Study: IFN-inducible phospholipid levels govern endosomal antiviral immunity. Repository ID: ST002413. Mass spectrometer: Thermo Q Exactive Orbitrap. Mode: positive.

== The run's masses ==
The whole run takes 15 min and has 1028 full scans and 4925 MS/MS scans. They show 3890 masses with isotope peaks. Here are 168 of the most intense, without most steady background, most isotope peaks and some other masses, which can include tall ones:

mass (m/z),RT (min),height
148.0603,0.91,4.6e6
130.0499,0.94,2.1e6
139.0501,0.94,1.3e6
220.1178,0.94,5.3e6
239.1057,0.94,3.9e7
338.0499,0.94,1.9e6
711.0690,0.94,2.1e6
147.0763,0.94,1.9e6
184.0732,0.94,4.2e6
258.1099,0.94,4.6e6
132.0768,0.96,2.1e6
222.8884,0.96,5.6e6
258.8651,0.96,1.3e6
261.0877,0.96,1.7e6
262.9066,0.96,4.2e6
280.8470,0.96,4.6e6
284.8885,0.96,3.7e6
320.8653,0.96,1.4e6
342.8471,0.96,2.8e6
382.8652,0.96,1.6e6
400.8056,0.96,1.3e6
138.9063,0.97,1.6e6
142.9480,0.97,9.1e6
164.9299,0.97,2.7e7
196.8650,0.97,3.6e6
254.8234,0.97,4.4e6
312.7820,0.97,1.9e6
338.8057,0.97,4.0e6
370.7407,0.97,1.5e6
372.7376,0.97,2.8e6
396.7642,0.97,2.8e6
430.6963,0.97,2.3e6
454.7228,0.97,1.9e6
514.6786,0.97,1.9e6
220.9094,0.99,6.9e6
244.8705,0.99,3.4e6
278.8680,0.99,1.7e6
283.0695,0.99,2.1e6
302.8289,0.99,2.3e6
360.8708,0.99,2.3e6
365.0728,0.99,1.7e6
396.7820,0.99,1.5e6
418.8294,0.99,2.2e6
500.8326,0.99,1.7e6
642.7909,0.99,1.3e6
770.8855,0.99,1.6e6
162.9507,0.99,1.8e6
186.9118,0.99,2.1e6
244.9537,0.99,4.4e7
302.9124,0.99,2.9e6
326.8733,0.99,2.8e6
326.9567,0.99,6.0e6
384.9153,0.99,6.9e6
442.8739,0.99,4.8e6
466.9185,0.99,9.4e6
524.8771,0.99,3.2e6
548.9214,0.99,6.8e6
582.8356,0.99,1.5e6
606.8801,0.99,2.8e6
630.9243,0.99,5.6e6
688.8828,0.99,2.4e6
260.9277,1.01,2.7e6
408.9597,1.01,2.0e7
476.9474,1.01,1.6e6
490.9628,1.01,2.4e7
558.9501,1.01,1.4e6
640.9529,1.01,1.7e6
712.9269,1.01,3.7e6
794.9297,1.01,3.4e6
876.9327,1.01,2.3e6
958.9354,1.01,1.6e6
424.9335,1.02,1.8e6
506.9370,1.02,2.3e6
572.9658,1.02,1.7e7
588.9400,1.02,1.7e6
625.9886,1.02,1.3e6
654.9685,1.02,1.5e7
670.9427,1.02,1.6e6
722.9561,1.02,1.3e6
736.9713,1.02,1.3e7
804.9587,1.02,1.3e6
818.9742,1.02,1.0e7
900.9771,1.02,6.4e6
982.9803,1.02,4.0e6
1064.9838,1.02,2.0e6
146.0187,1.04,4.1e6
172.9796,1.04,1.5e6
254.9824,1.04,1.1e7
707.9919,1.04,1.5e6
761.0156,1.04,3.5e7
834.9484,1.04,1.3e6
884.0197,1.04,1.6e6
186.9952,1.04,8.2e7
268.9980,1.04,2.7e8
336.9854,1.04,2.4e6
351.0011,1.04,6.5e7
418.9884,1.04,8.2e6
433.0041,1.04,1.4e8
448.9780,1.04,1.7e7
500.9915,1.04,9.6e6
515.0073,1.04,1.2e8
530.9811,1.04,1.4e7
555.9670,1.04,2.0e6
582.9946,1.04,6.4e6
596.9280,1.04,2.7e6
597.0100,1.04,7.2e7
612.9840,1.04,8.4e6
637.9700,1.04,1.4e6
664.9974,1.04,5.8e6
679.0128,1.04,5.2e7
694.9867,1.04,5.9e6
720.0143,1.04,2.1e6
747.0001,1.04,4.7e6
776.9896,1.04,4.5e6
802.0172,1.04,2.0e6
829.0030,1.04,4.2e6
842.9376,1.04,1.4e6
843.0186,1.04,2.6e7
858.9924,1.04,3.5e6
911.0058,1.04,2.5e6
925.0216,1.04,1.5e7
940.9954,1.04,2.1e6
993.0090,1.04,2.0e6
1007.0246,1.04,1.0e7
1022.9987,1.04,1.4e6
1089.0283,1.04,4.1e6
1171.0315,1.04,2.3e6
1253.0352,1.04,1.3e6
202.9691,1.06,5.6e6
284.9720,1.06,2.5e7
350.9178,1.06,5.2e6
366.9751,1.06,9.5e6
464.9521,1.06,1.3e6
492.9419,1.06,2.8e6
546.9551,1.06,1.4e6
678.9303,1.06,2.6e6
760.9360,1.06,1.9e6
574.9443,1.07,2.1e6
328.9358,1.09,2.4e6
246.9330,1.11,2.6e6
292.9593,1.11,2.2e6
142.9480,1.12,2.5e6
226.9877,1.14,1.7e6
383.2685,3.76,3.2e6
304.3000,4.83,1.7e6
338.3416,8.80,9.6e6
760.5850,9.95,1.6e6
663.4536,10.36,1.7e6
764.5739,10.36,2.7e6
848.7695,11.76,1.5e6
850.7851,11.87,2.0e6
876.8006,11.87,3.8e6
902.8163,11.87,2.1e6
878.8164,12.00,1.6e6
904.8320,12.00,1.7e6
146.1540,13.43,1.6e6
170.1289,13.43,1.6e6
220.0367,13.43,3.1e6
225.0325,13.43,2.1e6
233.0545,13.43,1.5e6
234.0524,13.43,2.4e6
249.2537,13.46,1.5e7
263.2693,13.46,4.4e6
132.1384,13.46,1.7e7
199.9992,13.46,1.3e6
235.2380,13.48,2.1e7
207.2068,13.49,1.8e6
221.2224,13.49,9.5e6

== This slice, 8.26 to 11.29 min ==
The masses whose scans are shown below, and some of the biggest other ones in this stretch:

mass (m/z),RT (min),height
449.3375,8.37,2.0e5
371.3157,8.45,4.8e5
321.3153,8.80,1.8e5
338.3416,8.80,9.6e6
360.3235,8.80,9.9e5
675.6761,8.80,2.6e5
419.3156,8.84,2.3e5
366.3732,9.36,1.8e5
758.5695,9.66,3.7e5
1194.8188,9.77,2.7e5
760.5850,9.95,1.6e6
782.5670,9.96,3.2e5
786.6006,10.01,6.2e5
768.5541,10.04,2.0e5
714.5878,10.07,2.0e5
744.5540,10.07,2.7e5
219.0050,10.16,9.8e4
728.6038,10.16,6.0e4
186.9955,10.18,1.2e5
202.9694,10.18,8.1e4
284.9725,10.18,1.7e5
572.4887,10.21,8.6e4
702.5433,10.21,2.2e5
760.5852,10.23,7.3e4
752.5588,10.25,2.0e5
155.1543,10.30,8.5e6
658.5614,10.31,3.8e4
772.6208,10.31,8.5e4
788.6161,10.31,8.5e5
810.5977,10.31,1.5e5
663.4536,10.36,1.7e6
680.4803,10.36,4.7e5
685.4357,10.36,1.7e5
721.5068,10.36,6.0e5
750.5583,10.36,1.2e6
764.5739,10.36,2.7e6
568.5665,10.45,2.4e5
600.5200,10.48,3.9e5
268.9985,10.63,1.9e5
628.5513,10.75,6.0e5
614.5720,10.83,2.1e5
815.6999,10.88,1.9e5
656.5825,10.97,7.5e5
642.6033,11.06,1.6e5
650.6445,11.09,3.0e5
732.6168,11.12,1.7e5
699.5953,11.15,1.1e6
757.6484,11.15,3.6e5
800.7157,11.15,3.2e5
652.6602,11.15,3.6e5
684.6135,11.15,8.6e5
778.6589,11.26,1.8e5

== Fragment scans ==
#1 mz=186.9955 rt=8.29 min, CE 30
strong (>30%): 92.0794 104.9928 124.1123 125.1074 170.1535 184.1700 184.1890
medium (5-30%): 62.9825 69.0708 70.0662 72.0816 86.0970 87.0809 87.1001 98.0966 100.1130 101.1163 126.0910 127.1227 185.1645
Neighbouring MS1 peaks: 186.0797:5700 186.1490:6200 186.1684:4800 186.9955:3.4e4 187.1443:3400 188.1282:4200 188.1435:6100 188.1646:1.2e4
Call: No formula scored well. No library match.

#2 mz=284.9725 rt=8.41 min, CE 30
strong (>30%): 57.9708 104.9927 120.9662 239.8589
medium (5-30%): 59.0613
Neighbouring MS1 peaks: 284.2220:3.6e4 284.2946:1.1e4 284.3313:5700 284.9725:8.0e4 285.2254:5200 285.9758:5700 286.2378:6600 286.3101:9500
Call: Reads as inorganic or metal-containing ion.

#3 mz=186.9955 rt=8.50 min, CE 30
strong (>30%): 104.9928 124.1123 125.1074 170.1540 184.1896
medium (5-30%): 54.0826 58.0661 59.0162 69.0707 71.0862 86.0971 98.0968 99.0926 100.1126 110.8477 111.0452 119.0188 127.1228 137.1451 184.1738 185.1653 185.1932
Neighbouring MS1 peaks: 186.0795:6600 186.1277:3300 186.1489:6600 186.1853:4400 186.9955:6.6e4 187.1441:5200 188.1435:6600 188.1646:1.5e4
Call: No formula scored well. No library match.

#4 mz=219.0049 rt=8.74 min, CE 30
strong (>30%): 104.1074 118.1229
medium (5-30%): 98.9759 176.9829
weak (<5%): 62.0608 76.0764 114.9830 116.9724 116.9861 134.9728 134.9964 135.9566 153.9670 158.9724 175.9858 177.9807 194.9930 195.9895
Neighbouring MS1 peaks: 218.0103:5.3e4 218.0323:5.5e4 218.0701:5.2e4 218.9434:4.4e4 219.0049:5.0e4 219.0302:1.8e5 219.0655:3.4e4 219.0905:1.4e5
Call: No formula scored well. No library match. The spectrum may be mixed.

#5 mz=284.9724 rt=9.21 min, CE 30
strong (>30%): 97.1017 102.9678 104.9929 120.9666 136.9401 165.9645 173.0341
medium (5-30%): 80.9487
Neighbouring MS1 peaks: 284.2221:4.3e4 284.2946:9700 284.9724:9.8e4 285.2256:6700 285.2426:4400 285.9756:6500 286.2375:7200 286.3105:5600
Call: Reads as inorganic or metal-containing ion.

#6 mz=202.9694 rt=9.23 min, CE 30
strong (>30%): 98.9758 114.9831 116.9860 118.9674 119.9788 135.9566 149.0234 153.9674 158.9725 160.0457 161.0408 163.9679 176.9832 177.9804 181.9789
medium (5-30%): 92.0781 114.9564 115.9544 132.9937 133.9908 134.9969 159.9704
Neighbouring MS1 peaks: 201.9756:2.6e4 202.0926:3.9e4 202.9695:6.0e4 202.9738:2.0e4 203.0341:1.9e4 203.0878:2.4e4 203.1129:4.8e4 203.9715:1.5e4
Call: Reads as inorganic or metal-containing ion. The spectrum may be mixed.

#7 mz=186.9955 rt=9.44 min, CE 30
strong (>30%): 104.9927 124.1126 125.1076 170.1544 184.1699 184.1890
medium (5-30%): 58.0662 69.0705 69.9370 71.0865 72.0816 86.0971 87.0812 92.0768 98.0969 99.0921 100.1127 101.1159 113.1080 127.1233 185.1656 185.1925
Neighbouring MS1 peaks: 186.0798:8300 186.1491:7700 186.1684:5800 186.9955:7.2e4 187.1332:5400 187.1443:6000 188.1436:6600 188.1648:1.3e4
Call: No formula scored well. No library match.

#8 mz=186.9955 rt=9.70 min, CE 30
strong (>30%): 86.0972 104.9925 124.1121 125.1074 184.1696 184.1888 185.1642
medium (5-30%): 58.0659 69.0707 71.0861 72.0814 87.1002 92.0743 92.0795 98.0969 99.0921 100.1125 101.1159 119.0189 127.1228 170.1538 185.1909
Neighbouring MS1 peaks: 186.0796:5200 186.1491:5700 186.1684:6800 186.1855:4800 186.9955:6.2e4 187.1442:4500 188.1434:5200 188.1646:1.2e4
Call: No formula scored well. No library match.

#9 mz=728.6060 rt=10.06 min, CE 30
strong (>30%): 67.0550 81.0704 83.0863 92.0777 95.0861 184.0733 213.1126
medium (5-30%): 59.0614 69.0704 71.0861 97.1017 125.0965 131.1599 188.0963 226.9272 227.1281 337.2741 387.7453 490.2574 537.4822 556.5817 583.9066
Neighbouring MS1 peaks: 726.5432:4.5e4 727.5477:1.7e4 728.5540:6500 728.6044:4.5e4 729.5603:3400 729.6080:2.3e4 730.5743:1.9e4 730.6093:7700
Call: By mass alone: 125.0965 C8H13O+, 97.1017 C7H13+, 95.0861 C7H11+, 83.0863 C6H11+, 81.0704 C6H9+, 71.0861 C5H11+, 69.0704 C5H9+, 67.0550 C5H7+. No formula scored well. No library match.

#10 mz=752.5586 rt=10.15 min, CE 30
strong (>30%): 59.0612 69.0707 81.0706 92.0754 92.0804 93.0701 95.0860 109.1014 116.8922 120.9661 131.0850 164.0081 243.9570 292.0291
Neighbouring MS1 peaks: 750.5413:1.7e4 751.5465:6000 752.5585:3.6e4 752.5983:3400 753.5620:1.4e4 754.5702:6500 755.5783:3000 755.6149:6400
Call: Tentative composition C43H79NO7P+.

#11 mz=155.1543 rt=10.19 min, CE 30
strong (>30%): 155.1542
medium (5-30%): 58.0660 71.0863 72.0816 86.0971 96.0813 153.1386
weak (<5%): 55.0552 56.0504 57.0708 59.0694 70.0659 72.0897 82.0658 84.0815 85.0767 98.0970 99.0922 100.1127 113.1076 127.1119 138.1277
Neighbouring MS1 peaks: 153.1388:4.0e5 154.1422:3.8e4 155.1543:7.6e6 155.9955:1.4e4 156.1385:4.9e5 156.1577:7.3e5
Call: The ion is C9H19N2+.
Assigned peaks: 155.1542 = C9H19N2+ precursor; 138.1277 = C9H16N+ loss of NH3; 98.0970 = C6H12N+ loss of C3H7N; 96.0813 = C6H10N+ loss of C3H9N; 86.0971 = C5H12N+ loss of C4H7N; 84.0815 = C5H10N+ loss of C4H9N; 82.0658 = C5H8N+ loss of C4H11N; 72.0816 = C4H10N+ loss of C5H9N; 71.0863 = C5H11+ loss of C4H8N2; 70.0659 = C4H8N+ loss of C5H11N; 58.0660 = C3H8N+ loss of C6H11N; 57.0708 = C4H9+ loss of C5H10N2; 56.0504 = C3H6N+ loss of C6H13N

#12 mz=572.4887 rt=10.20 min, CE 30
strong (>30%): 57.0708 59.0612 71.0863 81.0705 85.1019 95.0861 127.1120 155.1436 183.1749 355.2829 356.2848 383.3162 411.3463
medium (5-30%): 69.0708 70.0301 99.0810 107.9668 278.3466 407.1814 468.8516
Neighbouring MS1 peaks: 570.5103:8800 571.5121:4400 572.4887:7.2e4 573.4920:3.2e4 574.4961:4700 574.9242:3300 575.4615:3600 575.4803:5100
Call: The ion is C33H66NO6+. Likely class: Glycerolipids.
Assigned peaks: 383.3162 = C23H43O4+; 183.1749 = C12H23O+; 155.1436 = C10H19O+; 127.1120 = C8H15O+; 99.0810 = C6H11O+; 95.0861 = C7H11+; 85.1019 = C6H13+; 81.0705 = C6H9+; 71.0863 = C5H11+; 69.0708 = C5H9+; 57.0708 = C4H9+

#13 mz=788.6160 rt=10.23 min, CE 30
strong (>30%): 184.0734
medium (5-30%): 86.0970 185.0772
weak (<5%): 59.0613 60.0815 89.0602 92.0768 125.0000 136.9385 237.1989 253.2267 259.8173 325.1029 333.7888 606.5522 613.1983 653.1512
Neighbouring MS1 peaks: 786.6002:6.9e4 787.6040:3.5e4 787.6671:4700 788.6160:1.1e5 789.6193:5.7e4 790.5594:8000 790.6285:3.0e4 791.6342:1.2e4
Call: Level 3: PC 36:1 | C44H86NO8P | [M+H]+.
Assigned peaks: 184.0734 = C5H15NO4P+; 86.0970 = C5H12N+

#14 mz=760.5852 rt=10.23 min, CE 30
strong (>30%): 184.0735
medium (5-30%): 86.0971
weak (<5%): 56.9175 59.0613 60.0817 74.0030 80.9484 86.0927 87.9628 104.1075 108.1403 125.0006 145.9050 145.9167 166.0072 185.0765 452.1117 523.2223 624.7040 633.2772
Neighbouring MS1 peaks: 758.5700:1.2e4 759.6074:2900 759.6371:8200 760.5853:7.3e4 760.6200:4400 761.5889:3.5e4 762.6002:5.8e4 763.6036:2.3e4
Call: Level 3: PC 34:1 | C42H82NO8P | [M+H]+. Sum composition; the individual chains are not resolved.
Assigned peaks: 184.0735 = C5H15NO4P+; 86.0971 = C5H12N+

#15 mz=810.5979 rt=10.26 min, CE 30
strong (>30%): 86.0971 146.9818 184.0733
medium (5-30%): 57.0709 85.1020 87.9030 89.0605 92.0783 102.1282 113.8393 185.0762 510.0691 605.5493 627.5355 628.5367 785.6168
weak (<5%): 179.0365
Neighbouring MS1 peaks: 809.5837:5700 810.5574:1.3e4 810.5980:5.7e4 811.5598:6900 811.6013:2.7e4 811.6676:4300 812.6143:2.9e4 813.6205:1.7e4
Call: Comes out with scan 13, and the two masses fit one molecule, C44H86NO8P, as [M+H]+ there and [M+Na]+ here. From this scan alone: Ion C46H85NO8P+, likely [M+H]+ of C46H84NO8P; structure open. Likely class: Glycerophospholipids. This scan alone may not settle the call.
Assigned peaks: 627.5355 = C41H71O4+; 184.0733 = C5H15NO4P+; 102.1282 = C6H16N+; 86.0971 = C5H12N+; 85.1020 = C6H13+; 57.0709 = C4H9+

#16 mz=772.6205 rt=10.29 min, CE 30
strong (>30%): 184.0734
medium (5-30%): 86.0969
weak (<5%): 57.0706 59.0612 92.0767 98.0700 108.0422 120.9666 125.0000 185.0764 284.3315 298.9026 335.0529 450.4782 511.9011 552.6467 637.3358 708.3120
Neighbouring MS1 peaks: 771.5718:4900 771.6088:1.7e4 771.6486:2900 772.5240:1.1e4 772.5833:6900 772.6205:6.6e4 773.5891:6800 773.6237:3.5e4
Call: Level 3: PC O-36:2 | C44H86NO7P | [M+H]+.
Assigned peaks: 184.0734 = C5H15NO4P+; 86.0969 = C5H12N+

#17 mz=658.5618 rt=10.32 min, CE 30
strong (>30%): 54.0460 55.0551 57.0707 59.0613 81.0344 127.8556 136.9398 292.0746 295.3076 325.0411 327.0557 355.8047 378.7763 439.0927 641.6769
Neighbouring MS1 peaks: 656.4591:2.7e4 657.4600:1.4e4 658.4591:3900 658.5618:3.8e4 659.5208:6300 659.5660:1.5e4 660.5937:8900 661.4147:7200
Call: Tentative composition C38H76NO7+. This scan alone may not settle the call. Much of the strong signal is not assigned to this ion.

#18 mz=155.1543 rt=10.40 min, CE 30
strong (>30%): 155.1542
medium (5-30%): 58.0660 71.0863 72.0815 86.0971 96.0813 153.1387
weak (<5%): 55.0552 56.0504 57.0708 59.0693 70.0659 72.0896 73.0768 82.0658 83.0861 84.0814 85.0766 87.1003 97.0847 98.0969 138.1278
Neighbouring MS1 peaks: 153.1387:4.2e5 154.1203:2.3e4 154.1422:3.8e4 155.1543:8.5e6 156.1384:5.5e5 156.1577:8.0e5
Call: The ion is C9H19N2+.
Assigned peaks: 155.1542 = C9H19N2+ precursor; 138.1278 = C9H16N+ loss of NH3; 98.0969 = C6H12N+ loss of C3H7N; 96.0813 = C6H10N+ loss of C3H9N; 86.0971 = C5H12N+ loss of C4H7N; 84.0814 = C5H10N+ loss of C4H9N; 72.0815 = C4H10N+ loss of C5H9N; 71.0863 = C5H11+ loss of C4H8N2; 70.0659 = C4H8N+ loss of C5H11N; 58.0660 = C3H8N+ loss of C6H11N; 57.0708 = C4H9+ loss of C5H10N2

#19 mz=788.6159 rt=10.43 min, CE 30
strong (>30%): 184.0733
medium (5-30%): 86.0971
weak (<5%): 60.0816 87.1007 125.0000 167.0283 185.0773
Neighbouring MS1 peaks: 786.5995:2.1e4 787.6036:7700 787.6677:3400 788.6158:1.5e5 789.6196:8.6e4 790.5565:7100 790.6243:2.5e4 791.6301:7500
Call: Lipid: PC 36:1 (C44H86NO8P, [M+H]+).
Assigned peaks: 184.0733 = C5H15NO4P+; 86.0971 = C5H12N+

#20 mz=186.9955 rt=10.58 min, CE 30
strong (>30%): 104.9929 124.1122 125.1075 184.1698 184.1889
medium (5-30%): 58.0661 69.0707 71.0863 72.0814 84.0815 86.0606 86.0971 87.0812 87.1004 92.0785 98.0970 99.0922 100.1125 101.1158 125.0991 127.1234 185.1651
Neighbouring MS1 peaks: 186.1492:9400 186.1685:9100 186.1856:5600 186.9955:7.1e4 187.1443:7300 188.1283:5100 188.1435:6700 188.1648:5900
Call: No formula scored well. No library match.

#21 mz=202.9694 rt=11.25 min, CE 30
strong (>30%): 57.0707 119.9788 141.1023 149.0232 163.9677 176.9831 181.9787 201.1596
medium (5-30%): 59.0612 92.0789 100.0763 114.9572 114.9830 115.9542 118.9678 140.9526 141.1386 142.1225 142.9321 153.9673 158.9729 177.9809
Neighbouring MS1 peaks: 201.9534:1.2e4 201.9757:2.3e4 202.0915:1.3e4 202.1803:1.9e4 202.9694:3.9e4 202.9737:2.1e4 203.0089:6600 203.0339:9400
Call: No formula scored well. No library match. The spectrum may be mixed.

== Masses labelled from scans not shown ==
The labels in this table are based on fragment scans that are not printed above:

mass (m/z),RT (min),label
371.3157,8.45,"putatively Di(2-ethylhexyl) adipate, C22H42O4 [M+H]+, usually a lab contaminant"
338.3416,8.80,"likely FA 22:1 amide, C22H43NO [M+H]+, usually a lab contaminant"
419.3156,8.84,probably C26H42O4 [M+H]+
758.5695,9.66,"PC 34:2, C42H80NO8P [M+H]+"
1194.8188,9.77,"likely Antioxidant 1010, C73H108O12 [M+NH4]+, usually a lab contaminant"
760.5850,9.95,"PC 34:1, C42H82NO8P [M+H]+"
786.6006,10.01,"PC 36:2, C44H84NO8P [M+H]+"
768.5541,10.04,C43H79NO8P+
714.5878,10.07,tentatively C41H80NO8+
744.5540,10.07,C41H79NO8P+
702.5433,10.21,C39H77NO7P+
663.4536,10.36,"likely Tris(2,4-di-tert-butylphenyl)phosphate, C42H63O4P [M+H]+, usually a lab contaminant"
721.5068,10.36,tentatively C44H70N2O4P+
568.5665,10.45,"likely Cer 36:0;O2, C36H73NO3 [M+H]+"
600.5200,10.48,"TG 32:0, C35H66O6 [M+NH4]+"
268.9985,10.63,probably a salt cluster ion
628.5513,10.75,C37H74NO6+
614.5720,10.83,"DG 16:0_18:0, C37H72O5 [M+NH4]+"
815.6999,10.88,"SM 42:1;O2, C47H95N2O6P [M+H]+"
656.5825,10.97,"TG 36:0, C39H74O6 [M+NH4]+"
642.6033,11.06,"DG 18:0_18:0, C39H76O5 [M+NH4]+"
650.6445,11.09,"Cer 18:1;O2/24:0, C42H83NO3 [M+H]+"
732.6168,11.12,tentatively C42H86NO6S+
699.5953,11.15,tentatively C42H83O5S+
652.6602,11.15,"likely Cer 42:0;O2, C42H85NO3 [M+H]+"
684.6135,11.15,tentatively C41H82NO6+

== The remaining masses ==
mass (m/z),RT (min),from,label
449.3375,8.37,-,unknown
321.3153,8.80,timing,"probably [M+H-NH3]+ of the molecule that gives 338.3416 (likely FA 22:1 amide), usually a lab contaminant"
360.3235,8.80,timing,"probably [M+Na]+ of the molecule that gives 338.3416 (likely FA 22:1 amide), usually a lab contaminant"
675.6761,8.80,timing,"probably [2M+H]+ of the molecule that gives 338.3416 (likely FA 22:1 amide), usually a lab contaminant"
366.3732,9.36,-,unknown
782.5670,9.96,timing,probably [M+Na]+ of the molecule that gives 760.5850 (PC 34:1)
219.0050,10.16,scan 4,unknown
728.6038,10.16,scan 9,unknown
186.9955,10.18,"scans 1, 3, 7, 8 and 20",unknown
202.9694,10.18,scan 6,probably an inorganic or metal-containing ion
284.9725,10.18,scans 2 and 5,probably an inorganic or metal-containing ion
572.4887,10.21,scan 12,C33H66NO6+
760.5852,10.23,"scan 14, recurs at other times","PC 34:1, C42H82NO8P [M+H]+ (perhaps background, or a peak's tail)"
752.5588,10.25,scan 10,tentatively C43H79NO7P+
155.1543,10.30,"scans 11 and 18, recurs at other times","C9H19N2+ (perhaps background, or a peak's tail)"
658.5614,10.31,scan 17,tentatively C38H76NO7+ (the spectrum may be mixed)
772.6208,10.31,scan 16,"PC O-36:2, C44H86NO7P [M+H]+"
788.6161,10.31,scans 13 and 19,"PC 36:1, C44H86NO8P [M+H]+"
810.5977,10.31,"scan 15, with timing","probably C46H84NO8P [M+H]+, though it may just be [M+Na]+ of the molecule that gives 788.6161 (PC 36:1)"
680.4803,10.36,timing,"probably [M+NH4]+ of the molecule that gives 663.4536 (likely Tris(2,4-di-tert-butylphenyl)phosphate), usually a lab contaminant"
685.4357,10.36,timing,"probably [M+Na]+ of the molecule that gives 663.4536 (likely Tris(2,4-di-tert-butylphenyl)phosphate), usually a lab contaminant"
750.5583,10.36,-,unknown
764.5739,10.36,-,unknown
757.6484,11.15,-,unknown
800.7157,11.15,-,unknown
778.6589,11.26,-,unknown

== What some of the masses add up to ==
- At 8.80 min, 4 masses probably come from one molecule, likely FA 22:1 amide (C22H43NO), usually a lab contaminant: 338.3416 [M+H]+, 360.3235 [M+Na]+, 675.6761 [2M+H]+ and 321.3153 [M+H-NH3]+.
- At 9.95 min, 2 masses probably come from one molecule, PC 34:1 (C42H82NO8P): 760.5850 [M+H]+ and 782.5670 [M+Na]+.
- At 10.36 min, 3 masses probably come from one molecule, likely Tris(2,4-di-tert-butylphenyl)phosphate (C42H63O4P), usually a lab contaminant: 663.4536 [M+H]+, 685.4357 [M+Na]+ and 680.4803 [M+NH4]+.